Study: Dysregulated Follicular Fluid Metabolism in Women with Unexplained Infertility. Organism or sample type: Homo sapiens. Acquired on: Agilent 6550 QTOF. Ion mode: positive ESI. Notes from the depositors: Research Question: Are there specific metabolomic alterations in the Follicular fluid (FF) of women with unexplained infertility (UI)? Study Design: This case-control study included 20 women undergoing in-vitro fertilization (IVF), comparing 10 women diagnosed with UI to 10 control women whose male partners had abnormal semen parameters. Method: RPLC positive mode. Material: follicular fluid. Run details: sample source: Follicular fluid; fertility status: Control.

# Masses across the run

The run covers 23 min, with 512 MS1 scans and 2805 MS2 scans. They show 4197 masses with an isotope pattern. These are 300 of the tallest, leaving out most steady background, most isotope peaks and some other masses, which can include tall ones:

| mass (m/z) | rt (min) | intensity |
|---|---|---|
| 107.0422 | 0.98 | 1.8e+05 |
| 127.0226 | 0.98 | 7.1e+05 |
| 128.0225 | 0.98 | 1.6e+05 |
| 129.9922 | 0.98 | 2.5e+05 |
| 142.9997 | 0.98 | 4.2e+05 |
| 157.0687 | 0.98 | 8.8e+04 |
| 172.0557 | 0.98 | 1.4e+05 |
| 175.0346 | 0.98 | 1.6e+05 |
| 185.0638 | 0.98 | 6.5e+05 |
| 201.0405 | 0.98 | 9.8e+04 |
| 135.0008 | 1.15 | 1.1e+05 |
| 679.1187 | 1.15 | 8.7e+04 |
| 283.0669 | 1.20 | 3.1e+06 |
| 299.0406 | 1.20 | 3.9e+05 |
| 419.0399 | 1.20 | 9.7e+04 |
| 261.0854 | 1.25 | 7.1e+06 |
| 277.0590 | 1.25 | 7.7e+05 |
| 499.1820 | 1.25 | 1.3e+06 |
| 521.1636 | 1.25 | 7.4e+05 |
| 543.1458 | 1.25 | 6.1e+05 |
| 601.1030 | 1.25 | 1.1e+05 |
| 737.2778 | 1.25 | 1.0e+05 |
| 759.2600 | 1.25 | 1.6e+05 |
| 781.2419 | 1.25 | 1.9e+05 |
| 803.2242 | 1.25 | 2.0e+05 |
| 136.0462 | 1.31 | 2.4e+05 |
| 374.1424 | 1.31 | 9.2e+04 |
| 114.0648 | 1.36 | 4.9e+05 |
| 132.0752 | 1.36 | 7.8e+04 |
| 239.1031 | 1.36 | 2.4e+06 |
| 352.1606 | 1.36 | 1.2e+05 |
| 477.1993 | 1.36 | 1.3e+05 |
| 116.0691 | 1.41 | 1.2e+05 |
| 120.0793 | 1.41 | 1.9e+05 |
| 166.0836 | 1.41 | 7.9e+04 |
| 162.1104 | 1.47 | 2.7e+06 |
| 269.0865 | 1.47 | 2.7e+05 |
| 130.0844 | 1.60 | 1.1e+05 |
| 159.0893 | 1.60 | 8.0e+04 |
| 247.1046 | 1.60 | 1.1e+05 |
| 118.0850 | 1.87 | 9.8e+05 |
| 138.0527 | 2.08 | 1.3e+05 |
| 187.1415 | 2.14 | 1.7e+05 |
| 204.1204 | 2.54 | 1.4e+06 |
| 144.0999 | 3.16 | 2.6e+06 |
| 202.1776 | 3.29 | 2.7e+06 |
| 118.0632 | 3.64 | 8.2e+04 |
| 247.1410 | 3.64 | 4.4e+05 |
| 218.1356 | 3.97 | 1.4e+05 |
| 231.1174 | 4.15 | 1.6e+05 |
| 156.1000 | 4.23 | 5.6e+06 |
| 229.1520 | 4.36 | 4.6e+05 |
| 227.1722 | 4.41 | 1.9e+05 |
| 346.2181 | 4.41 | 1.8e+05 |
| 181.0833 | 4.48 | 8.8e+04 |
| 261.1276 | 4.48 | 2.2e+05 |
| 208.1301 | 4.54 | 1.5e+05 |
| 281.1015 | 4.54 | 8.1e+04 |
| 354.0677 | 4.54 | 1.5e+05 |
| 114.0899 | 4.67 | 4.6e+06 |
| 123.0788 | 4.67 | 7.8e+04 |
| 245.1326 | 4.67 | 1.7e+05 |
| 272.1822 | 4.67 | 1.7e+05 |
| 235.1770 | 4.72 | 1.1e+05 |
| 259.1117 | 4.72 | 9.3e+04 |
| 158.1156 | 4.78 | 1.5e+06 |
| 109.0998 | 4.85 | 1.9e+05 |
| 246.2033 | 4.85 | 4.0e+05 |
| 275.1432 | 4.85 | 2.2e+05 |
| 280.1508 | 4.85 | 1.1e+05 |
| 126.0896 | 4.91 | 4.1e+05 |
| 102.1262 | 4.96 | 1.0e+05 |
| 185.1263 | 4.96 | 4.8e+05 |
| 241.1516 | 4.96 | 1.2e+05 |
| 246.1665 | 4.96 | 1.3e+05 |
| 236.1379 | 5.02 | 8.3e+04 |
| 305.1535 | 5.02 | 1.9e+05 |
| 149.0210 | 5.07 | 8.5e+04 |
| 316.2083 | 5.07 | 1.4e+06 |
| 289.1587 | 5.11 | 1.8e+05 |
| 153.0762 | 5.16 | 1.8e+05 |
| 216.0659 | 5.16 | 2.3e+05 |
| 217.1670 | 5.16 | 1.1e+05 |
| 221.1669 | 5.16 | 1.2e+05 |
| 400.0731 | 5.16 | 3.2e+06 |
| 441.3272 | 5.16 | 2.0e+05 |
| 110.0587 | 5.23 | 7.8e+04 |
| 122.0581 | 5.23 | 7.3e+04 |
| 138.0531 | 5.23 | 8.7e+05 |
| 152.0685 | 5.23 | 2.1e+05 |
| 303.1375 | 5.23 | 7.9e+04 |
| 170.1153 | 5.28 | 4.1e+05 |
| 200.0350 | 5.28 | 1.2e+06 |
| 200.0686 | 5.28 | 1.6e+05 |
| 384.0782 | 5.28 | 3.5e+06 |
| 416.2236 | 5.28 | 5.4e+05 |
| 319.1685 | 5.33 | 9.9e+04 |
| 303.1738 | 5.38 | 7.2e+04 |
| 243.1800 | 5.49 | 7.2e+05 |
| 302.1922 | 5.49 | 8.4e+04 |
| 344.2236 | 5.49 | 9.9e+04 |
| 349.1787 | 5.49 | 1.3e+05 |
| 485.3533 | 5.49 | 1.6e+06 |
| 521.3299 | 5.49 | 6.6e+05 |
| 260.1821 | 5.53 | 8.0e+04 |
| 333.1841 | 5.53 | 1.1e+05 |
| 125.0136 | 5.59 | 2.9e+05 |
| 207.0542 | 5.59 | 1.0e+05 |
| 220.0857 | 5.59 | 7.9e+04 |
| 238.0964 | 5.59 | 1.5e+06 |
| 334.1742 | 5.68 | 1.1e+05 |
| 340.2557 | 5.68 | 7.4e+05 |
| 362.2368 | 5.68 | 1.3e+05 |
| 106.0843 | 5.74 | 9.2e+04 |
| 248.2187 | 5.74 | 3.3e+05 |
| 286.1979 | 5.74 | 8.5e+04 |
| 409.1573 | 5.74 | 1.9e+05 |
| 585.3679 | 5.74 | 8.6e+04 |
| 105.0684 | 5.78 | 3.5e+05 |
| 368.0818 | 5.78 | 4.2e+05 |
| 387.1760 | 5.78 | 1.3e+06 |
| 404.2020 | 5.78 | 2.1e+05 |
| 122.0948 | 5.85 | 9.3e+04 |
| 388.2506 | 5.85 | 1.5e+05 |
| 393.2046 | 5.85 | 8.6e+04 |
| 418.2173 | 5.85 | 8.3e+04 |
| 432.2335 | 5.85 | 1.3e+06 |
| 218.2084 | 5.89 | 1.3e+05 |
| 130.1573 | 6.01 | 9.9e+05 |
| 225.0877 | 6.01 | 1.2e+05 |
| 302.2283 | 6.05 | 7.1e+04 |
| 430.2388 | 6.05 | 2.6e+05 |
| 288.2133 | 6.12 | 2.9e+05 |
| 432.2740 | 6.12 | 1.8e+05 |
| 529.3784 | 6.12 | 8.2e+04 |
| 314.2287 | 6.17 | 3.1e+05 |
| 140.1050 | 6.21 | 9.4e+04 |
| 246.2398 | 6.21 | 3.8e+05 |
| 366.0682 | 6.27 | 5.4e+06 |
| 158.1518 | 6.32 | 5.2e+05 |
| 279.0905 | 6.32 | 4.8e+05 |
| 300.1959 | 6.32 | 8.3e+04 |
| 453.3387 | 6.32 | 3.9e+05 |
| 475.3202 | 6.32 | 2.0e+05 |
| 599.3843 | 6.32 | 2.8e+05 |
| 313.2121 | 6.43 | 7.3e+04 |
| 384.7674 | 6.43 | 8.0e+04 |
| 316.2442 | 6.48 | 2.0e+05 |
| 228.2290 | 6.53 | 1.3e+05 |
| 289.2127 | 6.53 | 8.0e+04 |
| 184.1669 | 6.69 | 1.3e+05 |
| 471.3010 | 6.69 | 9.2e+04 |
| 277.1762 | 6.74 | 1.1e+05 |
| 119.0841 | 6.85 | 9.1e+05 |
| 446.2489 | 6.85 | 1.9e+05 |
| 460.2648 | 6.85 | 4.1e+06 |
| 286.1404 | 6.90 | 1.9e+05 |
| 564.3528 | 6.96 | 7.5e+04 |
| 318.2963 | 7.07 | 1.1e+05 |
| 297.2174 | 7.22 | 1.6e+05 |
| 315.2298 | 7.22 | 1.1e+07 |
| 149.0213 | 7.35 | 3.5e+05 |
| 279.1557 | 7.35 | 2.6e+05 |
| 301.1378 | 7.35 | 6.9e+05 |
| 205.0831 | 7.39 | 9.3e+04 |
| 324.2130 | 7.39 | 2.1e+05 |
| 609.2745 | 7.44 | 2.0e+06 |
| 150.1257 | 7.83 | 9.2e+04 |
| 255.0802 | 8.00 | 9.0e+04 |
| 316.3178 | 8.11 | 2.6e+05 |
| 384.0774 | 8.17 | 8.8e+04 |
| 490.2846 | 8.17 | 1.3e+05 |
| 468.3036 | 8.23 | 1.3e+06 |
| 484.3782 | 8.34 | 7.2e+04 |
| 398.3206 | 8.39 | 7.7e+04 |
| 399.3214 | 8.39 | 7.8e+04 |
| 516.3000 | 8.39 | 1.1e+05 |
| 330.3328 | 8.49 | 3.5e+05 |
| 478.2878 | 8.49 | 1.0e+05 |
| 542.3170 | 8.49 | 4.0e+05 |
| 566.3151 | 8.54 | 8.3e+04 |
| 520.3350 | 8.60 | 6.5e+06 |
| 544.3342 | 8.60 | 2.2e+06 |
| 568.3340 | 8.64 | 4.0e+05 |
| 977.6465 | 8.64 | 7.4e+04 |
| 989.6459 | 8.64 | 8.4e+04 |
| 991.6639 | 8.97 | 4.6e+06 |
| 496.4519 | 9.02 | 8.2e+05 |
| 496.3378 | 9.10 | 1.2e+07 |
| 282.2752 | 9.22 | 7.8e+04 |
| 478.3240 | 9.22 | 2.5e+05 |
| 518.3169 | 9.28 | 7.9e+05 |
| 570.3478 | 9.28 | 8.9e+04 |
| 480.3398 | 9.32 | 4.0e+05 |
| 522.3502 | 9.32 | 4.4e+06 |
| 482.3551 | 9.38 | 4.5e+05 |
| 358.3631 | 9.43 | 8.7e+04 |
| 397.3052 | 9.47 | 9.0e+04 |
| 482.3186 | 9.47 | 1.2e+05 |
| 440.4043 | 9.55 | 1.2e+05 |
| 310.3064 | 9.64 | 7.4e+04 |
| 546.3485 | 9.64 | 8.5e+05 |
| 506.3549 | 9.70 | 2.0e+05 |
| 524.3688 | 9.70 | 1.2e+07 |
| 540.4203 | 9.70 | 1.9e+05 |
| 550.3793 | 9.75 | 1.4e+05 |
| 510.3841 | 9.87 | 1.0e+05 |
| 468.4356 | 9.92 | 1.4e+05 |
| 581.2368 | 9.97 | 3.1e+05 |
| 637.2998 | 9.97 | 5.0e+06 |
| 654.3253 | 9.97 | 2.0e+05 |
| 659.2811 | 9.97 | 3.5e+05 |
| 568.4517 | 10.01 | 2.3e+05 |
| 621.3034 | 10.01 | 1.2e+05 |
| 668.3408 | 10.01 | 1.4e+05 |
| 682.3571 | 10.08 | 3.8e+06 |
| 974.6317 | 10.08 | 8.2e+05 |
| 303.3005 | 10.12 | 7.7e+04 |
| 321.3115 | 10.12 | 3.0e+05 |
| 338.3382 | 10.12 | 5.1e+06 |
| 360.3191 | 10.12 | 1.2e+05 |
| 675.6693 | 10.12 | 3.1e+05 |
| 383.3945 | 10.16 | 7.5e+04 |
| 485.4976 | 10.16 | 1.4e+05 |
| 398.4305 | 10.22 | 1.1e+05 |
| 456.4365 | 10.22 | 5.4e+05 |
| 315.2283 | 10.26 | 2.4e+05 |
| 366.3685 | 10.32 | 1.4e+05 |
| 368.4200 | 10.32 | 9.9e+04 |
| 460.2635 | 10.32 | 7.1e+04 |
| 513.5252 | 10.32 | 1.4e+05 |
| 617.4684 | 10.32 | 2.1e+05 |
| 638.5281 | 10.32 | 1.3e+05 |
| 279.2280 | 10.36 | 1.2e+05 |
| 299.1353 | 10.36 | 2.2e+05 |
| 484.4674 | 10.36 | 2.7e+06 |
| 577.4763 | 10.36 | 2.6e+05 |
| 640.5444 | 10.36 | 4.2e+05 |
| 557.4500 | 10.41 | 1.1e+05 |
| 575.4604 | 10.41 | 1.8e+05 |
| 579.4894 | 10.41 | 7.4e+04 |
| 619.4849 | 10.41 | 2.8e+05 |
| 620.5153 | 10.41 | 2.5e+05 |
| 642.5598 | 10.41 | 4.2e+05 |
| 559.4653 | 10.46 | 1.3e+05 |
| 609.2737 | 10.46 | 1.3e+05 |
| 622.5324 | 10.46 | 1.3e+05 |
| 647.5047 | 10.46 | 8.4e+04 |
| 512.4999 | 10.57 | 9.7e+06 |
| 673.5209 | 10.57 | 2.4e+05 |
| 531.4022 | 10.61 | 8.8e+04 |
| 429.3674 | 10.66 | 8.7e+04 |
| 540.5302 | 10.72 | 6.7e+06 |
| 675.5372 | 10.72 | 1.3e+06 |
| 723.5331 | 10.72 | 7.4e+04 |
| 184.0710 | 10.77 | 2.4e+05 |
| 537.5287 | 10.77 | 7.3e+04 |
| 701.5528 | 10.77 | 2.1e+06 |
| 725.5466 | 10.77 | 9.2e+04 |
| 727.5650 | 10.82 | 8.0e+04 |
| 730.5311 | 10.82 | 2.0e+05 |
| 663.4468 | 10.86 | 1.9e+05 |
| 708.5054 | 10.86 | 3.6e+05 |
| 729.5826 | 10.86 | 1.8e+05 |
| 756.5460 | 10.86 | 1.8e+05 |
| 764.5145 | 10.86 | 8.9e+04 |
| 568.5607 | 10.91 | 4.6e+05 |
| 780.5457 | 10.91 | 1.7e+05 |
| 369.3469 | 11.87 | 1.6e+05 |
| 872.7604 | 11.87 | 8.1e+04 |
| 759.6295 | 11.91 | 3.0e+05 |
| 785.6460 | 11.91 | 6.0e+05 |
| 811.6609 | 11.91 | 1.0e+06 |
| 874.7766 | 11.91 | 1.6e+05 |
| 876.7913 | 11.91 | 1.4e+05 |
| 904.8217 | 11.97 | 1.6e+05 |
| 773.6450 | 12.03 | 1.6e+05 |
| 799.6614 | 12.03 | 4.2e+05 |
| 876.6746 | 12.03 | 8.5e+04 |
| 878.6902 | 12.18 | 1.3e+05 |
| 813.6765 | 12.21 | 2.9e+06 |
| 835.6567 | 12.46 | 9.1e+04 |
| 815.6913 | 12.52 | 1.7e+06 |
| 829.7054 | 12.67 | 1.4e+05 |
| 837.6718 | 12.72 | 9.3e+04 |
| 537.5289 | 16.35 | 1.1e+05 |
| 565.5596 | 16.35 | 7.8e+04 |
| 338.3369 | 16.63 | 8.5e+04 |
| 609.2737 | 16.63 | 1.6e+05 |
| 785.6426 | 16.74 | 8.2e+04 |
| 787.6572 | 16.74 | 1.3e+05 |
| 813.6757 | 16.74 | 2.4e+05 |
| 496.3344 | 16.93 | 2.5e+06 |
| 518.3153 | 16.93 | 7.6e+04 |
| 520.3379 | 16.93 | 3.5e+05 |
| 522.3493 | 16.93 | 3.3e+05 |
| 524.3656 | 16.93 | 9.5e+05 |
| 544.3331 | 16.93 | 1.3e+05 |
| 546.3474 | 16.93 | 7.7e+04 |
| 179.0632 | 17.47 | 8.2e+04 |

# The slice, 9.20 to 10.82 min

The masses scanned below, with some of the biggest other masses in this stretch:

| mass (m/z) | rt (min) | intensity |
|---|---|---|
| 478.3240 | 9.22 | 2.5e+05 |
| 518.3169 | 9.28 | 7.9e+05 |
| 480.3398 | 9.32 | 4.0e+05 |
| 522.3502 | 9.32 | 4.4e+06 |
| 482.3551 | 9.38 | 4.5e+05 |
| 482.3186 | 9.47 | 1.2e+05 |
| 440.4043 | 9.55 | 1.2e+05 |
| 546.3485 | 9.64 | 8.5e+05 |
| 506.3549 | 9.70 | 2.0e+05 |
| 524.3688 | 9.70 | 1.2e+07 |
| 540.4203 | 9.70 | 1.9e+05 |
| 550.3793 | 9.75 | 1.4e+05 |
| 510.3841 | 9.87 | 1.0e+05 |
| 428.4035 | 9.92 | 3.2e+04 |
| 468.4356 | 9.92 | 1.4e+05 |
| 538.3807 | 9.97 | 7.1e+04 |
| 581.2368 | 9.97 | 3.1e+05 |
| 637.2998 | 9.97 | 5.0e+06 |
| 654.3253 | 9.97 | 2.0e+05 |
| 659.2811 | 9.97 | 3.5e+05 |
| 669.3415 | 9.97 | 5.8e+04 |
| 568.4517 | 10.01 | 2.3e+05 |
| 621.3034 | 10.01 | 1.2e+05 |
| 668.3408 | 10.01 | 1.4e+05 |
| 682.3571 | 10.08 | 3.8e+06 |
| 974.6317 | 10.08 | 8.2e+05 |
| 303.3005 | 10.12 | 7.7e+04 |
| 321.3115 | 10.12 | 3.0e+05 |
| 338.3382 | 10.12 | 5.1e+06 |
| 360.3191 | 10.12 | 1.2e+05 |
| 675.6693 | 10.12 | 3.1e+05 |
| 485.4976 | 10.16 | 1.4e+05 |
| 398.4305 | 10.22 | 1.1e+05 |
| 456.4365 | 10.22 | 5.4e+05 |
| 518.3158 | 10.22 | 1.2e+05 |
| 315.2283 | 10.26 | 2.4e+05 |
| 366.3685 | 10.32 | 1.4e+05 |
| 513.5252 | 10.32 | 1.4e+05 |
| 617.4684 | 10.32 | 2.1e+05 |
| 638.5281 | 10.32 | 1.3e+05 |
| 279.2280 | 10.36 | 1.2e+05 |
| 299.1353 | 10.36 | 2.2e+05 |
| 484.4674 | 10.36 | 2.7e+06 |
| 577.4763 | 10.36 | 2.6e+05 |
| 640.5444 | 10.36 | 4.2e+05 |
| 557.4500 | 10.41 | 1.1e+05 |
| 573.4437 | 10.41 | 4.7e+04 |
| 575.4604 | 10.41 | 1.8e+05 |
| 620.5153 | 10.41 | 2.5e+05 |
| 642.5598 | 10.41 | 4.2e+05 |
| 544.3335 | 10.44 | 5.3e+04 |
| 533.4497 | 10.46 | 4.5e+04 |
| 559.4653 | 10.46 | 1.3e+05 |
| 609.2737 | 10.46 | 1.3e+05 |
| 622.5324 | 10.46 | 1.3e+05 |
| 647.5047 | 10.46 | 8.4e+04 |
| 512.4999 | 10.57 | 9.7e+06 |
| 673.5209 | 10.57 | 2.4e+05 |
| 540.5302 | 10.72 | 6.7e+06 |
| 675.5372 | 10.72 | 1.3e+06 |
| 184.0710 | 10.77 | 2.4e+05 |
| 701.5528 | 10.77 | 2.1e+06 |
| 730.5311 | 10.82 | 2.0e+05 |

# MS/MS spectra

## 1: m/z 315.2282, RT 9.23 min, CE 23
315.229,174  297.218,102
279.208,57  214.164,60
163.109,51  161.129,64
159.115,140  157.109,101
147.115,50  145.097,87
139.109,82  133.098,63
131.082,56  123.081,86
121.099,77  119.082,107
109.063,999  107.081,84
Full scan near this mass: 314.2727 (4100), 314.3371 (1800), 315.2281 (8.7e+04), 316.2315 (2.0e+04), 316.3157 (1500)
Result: Tentatively progesterone, CC(=O)C1CCC2C3CCC4=CC(=O)CCC4(C)C3CCC12C or a related isomer (C21H30O2, [M+H]+). Likely class: Steroids and steroid derivatives. A better scan would help confirm this.
Assigned peaks:
315.229: C21H31O2+ (precursor)
297.218: C21H29O+
279.208: C21H27+
159.115: C12H15+
109.063: C7H9O+
Structure candidates for C21H30O2 [M+H]+, most likely first:
progesterone, CC(=O)C1CCC2C3CCC4=CC(=O)CCC4(C)C3CCC12C 0.47
CC(=O)C1CCC2C1CCC1(C)C2CCC2=CC(=O)CCC21C 0.14
C=C1CCC(O)CC1=CC=C1CCCC2(C)C(C(C)=O)CCC12 0.09
CC(C)C12CCC3C(CCC4=CC(=O)CCC43C)C1CCC2=O 0.05
CC(=O)C1CCC2C3CCC4=CCC(=O)CC4(C)C3CCC12C 0.03
none of these 0.22

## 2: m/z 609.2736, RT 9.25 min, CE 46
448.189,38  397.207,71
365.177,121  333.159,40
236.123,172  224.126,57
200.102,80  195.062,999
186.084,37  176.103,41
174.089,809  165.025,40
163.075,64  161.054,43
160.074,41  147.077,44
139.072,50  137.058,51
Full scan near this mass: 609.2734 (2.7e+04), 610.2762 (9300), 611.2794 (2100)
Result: The ion is C33H41N2O9+. Likely class: Corynanthean-type alkaloids.
Assigned peaks:
365.177: C16H29O9+
224.126: C12H18NO3+
174.089: C11H12NO+
163.075: C10H11O2+
161.054: C5H9N2O4+
160.074: C10H10NO+
137.058: C8H9O2+

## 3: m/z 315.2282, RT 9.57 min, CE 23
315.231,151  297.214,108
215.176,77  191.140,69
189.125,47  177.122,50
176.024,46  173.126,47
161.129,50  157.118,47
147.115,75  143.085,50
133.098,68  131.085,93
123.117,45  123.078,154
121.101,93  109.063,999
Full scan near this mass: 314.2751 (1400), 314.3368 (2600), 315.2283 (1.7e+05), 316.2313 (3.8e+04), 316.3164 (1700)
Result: Tentatively progesterone, CC(=O)C1CCC2C3CCC4=CC(=O)CCC4(C)C3CCC12C or a related isomer (C21H30O2, [M+H]+). Likely class: Steroids and steroid derivatives. A better scan would help confirm this.
Assigned peaks:
315.231: C21H31O2+ (precursor)
189.125: C13H17O+
147.115: C11H15+
143.085: C11H11+
131.085: C10H11+
123.117: C9H15+
121.101: C9H13+
109.063: C7H9O+
Structure candidates for C21H30O2 [M+H]+, most likely first:
progesterone, CC(=O)C1CCC2C3CCC4=CC(=O)CCC4(C)C3CCC12C 0.47
CC(=O)C1CCC2C1CCC1(C)C2CCC2=CC(=O)CCC21C 0.14
C=C1CCC(O)CC1=CC=C1CCCC2(C)C(C(C)=O)CCC12 0.09
CC(C)C12CCC3C(CCC4=CC(=O)CCC43C)C1CCC2=O 0.05
CC(=O)C1CCC2C3CCC4=CCC(=O)CC4(C)C3CCC12C 0.03
none of these 0.22

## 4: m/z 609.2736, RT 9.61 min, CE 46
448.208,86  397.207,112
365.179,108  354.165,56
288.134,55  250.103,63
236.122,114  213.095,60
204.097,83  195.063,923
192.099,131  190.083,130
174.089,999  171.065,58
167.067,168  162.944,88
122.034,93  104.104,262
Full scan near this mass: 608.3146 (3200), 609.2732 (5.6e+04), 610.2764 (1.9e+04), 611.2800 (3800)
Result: [M+H]+ of C33H40N2O9, probably Reserpine, COC(=O)C1C2CC3c4[nH]c5cc(OC)ccc5c4CCN3CC2CC(OC(=O)c2cc(OC)c(OC)c(OC)c2)C1OC.

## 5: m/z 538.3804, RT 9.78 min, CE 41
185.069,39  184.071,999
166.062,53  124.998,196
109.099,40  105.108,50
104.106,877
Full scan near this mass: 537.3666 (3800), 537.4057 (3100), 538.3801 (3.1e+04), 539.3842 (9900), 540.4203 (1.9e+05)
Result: [M+H]+ of LPC 19:0, C27H56NO7P (rule-based lipid annotation). Branching and the place of the chain on the backbone are not determined.
Assigned peaks:
184.071: C5H15NO4P+
166.062: C5H13NO3P+
104.106: C5H14NO+

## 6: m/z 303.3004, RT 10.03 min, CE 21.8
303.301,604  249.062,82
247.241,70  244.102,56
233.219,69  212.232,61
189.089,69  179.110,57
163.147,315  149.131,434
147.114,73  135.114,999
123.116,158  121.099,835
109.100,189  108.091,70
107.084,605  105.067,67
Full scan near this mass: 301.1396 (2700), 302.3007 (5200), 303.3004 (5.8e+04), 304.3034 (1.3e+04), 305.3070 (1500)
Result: Best ion formula, uncertain: C22H39+. This ion alone may not settle the call.

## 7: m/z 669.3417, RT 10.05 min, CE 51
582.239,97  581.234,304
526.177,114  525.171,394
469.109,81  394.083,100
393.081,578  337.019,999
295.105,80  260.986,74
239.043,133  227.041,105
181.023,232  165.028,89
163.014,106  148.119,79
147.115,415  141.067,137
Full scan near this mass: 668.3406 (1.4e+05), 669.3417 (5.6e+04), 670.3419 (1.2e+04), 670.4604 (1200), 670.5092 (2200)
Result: Small ions: 147.115 C11H15+.

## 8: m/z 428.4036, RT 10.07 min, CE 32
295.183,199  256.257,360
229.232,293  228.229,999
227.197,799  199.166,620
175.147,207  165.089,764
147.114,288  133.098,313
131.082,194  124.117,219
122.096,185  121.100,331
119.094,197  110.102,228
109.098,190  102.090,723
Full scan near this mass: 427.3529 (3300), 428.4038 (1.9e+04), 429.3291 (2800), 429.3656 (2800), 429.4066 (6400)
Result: Small ions: 122.096 C8H12N+, 121.100 C9H13+.

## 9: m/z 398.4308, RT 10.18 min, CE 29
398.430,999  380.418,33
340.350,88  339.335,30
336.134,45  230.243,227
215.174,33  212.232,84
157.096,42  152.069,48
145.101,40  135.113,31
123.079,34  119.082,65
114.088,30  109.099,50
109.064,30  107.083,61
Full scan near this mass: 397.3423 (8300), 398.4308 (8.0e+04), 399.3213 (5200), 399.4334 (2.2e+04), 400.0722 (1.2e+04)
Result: Small ions: 145.101 C11H13+, 109.099 C8H13+.

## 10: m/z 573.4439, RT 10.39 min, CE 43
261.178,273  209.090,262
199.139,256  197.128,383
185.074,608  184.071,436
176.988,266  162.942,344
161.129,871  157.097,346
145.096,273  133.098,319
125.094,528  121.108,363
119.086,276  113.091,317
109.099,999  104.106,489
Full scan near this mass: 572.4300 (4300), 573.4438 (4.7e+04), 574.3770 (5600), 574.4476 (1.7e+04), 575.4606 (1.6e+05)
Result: Small ions: 145.096 C6H13N2O2+, 104.106 C5H14NO+.

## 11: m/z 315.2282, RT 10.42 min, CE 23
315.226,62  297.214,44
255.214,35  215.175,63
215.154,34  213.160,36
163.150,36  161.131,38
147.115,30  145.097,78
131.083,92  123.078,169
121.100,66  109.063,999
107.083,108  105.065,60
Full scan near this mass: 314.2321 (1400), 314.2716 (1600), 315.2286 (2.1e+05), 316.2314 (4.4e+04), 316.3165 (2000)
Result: Best ion formula, uncertain: C21H31O2+. The call may need more than this one scan.
Assigned peaks:
315.226: C21H31O2+ (precursor)
121.100: C9H13+
109.063: C7H9O+
Structure candidates for C21H30O2 [M+H]+, most likely first:
progesterone, CC(=O)C1CCC2C3CCC4=CC(=O)CCC4(C)C3CCC12C 0.38
C=C1CCC(O)CC1=CC=C1CCCC2(C)C(C(C)=O)CCC12 0.05
CC(=O)C1CCC2C1CCC1(C)C2CCC2=CC(=O)CCC21C 0.04
CC(C)C12CCC3C(CCC4=CC(=O)CCC43C)C1CCC2=O 0.03
none of these 0.50

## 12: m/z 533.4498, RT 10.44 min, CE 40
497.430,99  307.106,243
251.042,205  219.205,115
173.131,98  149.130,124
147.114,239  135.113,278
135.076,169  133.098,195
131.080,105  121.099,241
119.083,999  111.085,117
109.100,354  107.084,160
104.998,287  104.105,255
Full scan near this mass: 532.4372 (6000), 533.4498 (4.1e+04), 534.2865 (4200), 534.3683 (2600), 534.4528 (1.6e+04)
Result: Small ions: 173.131 C13H17+, 149.130 C11H17+, 131.080 C5H11N2O2+, 109.100 C8H13+, 104.105 C5H14NO+.

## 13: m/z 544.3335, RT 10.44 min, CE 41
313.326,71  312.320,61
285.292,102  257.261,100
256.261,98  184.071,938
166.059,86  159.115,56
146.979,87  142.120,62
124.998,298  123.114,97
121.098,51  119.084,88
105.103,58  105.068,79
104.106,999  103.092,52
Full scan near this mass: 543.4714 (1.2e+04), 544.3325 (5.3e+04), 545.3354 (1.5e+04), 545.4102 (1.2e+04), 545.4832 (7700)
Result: Best ion formula, uncertain: C28H51NO7P+. Likely class: Glycerophospholipids.
Assigned peaks:
256.261: C16H34NO+
184.071: C5H15NO4P+
159.115: C12H15+
124.998: C2H6O4P+
119.084: C9H11+
104.106: C5H14NO+

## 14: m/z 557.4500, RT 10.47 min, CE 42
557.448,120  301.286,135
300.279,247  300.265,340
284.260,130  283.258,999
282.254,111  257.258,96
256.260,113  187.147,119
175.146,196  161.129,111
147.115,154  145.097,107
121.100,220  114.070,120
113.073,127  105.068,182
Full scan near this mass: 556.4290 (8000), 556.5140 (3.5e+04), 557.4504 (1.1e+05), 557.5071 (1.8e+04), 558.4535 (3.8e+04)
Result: Best ion formula, uncertain: C36H61O4+. A better scan would help confirm this. Much of the strong signal is not assigned to this ion.

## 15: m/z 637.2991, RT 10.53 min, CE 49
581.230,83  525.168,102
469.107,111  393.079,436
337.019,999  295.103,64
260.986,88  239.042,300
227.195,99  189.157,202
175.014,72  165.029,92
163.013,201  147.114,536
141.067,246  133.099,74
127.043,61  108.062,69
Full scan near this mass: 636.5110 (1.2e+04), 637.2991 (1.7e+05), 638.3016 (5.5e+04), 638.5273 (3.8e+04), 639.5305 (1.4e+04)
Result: Tentatively Neomycin, NCC1OC(OC2C(CO)OC(OC3C(O)C(N)CC(N)C3OC3OC(CN)C(O)C(O)C3N)C2O)C(N)C(O)C1O or a related isomer (C23H46N6O13, [M+Na]+). A better scan would help confirm this.

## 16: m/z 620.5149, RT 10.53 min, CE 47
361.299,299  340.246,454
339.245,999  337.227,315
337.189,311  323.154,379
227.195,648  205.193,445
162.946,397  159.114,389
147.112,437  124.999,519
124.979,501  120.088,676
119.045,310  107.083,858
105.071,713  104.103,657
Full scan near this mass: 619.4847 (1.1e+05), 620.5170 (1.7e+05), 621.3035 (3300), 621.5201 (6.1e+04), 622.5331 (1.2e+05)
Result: Small ions: 147.112 C6H15N2O2+.

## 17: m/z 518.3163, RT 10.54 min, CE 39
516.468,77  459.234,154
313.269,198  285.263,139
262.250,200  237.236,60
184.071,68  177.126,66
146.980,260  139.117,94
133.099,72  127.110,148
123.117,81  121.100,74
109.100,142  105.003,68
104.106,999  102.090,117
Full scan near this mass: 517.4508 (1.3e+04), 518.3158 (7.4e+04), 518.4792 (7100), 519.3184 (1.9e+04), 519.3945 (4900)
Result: A weak lead: LPC 16:0, C24H50NO7P, [M+Na]+.
Assigned peaks:
177.126: C12H17O+
146.980: C2H5NaO4P+
133.099: C10H13+
121.100: C9H13+
109.100: C8H13+
104.106: C5H14NO+
102.090: C5H12NO+

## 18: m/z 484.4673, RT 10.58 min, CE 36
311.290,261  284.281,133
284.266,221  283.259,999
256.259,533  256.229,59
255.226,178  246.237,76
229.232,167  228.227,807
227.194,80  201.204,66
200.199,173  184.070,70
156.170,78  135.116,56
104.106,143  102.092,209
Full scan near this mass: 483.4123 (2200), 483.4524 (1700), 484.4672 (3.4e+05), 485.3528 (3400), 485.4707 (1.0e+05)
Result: Small ions: 135.116 C10H15+, 104.106 C5H14NO+.

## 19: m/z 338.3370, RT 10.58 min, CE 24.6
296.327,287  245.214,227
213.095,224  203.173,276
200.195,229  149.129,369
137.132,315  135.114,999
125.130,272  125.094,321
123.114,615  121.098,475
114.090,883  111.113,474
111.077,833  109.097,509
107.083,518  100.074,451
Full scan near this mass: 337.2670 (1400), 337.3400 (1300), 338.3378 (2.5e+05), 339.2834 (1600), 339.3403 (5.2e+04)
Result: The ion is C22H44NO+. A better scan would help confirm this. Much of the strong signal is not assigned to this ion.

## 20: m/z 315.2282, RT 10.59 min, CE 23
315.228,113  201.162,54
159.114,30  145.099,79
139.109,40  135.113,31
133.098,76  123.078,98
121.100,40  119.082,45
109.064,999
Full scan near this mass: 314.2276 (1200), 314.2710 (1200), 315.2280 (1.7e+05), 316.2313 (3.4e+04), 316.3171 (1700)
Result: Best ion formula, uncertain: C19H32NaO2+. A better scan would help confirm this.
Assigned peaks:
315.228: C19H32NaO2+ (precursor)
201.162: C15H21+
123.078: C6H12NaO+
121.100: C9H13+
109.064: C7H9O+

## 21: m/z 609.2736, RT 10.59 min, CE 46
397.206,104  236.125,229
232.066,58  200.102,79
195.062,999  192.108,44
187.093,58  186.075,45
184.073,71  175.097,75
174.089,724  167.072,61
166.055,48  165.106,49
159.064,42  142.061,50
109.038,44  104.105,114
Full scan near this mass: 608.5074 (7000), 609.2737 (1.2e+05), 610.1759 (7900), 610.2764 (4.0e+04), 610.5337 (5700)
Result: The ion is C33H41N2O9+. Likely class: Corynanthean-type alkaloids.
Assigned peaks:
397.206: C20H31NO7+•
186.075: C8H12NO4+
174.089: C11H12NO+
159.064: C7H11O4+
109.038: C5H5N2O+
104.105: C5H14NO+

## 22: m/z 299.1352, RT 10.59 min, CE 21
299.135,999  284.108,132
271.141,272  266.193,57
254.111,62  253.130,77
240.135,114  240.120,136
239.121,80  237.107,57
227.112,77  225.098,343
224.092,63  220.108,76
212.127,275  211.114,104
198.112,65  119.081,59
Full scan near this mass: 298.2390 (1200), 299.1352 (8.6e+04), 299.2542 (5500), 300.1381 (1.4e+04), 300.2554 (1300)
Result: The ion is C17H19N2O3+. A better scan would help confirm this.

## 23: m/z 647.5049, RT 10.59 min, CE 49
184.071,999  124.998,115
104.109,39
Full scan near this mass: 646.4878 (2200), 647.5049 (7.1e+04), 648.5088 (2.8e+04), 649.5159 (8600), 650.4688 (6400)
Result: Fragments are those of a sphingomyelin. Mass fits SM 30:1;O2, C35H71N2O6P, as [M+H]+.
Assigned peaks:
184.071: C5H15NO4P+
124.998: C4HN2O3+

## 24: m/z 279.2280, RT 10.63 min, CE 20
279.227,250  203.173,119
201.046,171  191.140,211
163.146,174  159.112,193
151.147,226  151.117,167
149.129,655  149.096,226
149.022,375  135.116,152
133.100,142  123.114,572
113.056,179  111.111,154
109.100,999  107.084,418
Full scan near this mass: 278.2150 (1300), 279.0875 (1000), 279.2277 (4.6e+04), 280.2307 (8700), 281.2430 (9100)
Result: The ion is C18H31O2+. A better scan would help confirm this. Much of the strong signal is not assigned to this ion.

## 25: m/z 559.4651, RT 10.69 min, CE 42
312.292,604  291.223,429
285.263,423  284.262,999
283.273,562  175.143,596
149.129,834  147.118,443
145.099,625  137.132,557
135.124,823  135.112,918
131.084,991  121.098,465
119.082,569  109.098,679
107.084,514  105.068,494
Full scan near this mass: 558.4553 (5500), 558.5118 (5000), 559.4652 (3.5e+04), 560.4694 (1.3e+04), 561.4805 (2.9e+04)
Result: Small ions: 137.132 C10H17+, 131.084 C10H11+, 107.084 C8H11+.

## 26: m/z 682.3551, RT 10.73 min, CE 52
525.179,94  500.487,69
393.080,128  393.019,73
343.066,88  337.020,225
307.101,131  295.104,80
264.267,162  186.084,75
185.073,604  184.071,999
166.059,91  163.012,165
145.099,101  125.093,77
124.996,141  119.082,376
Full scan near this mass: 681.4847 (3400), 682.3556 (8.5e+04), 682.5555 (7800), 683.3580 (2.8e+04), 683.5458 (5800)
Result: Unknown.

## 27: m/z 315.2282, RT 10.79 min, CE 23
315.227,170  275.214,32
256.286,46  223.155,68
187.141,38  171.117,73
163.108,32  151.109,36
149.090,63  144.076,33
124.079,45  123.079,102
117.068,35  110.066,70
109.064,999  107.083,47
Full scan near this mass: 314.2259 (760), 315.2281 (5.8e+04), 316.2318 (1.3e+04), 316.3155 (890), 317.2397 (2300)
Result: The ion is C21H31O2+. A better scan would help confirm this.
Assigned peaks:
315.227: C21H31O2+ (precursor)
123.079: C8H11O+
109.064: C7H9O+

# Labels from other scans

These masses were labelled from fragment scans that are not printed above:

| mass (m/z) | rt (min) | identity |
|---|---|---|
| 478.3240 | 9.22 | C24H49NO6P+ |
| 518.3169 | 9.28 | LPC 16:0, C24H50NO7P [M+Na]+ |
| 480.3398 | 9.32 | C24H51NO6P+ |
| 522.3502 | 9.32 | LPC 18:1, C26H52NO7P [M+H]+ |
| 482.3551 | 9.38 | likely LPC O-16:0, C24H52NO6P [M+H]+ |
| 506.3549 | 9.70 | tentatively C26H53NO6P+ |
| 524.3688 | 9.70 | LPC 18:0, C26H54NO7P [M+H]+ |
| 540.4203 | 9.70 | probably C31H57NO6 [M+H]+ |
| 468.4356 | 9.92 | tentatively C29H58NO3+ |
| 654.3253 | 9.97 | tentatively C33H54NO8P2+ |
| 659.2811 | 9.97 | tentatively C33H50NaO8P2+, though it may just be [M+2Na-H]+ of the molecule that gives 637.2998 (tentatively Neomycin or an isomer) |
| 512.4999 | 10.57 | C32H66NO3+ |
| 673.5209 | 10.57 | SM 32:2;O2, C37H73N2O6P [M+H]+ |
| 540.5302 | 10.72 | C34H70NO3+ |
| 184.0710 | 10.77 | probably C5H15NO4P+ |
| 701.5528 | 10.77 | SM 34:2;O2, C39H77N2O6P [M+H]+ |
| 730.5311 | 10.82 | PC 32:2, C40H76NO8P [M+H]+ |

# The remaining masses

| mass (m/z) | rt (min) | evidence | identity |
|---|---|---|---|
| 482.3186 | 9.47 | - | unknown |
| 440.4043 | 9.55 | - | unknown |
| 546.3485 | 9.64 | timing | probably [M+Na]+ of the molecule that gives 524.3688 (LPC 18:0) |
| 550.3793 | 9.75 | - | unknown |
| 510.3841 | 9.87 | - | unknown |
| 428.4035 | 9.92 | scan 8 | unknown |
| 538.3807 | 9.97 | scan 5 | LPC 19:0, C27H56NO7P [M+H]+ |
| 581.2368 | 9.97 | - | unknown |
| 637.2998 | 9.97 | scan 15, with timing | tentatively Neomycin or an isomer, C23H46N6O13 [M+Na]+, though it may just be [M+H]+ of the molecule that gives 654.3253 (tentatively C33H50O8P2) |
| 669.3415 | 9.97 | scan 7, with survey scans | probably an isotope peak of 668.3408 |
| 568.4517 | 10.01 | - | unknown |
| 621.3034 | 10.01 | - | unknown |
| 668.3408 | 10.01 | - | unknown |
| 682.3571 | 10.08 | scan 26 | unknown |
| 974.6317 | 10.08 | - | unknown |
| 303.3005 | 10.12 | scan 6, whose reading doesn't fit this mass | unknown |
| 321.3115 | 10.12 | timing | probably [M+H-NH3]+ of the molecule that gives 338.3382 (C22H43NO) |
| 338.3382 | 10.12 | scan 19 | probably C22H44NO+ (the spectrum may be mixed), which with 360.3191, 675.6693 and 321.3115 fits [M+H]+ of C22H43NO |
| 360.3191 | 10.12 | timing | probably [M+Na]+ of the molecule that gives 338.3382 (C22H43NO) |
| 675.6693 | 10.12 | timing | probably [2M+H]+ of the molecule that gives 338.3382 (C22H43NO) |
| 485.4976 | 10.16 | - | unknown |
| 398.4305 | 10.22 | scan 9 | unknown |
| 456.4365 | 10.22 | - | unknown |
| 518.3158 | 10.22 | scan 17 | tentatively LPC 16:0, C24H50NO7P [M+Na]+ |
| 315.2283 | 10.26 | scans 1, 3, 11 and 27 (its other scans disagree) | tentatively progesterone or an isomer, C21H30O2 [M+H]+ |
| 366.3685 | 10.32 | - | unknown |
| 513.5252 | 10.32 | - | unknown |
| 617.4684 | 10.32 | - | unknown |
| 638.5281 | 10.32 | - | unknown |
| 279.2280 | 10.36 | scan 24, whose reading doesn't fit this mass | unknown |
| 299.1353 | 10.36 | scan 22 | probably C17H19N2O3+ |
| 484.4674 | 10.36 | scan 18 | unknown |
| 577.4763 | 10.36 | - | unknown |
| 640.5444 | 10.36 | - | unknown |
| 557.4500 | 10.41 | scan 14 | tentatively C36H61O4+ (the spectrum may be mixed) |
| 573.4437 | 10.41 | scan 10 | unknown |
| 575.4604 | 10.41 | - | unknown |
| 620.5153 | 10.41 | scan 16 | unknown |
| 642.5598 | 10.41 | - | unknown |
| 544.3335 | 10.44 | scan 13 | tentatively C28H51NO7P+ |
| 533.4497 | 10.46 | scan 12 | unknown |
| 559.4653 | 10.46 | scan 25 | unknown |
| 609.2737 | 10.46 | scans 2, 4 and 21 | likely Reserpine, C33H40N2O9 [M+H]+, often an added standard |
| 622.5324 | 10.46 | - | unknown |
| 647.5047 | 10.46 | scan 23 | SM 30:1;O2, C35H71N2O6P [M+H]+ |
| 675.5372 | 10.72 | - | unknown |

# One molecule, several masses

- At 9.70 min, 2 masses probably come from one molecule, LPC 18:0 (C26H54NO7P): 524.3688 [M+H]+ and 546.3485 [M+Na]+.
- At 10.12 min, 4 masses probably come from one molecule, C22H43NO: 338.3382 [M+H]+, 360.3191 [M+Na]+, 675.6693 [2M+H]+ and 321.3115 [M+H-NH3]+.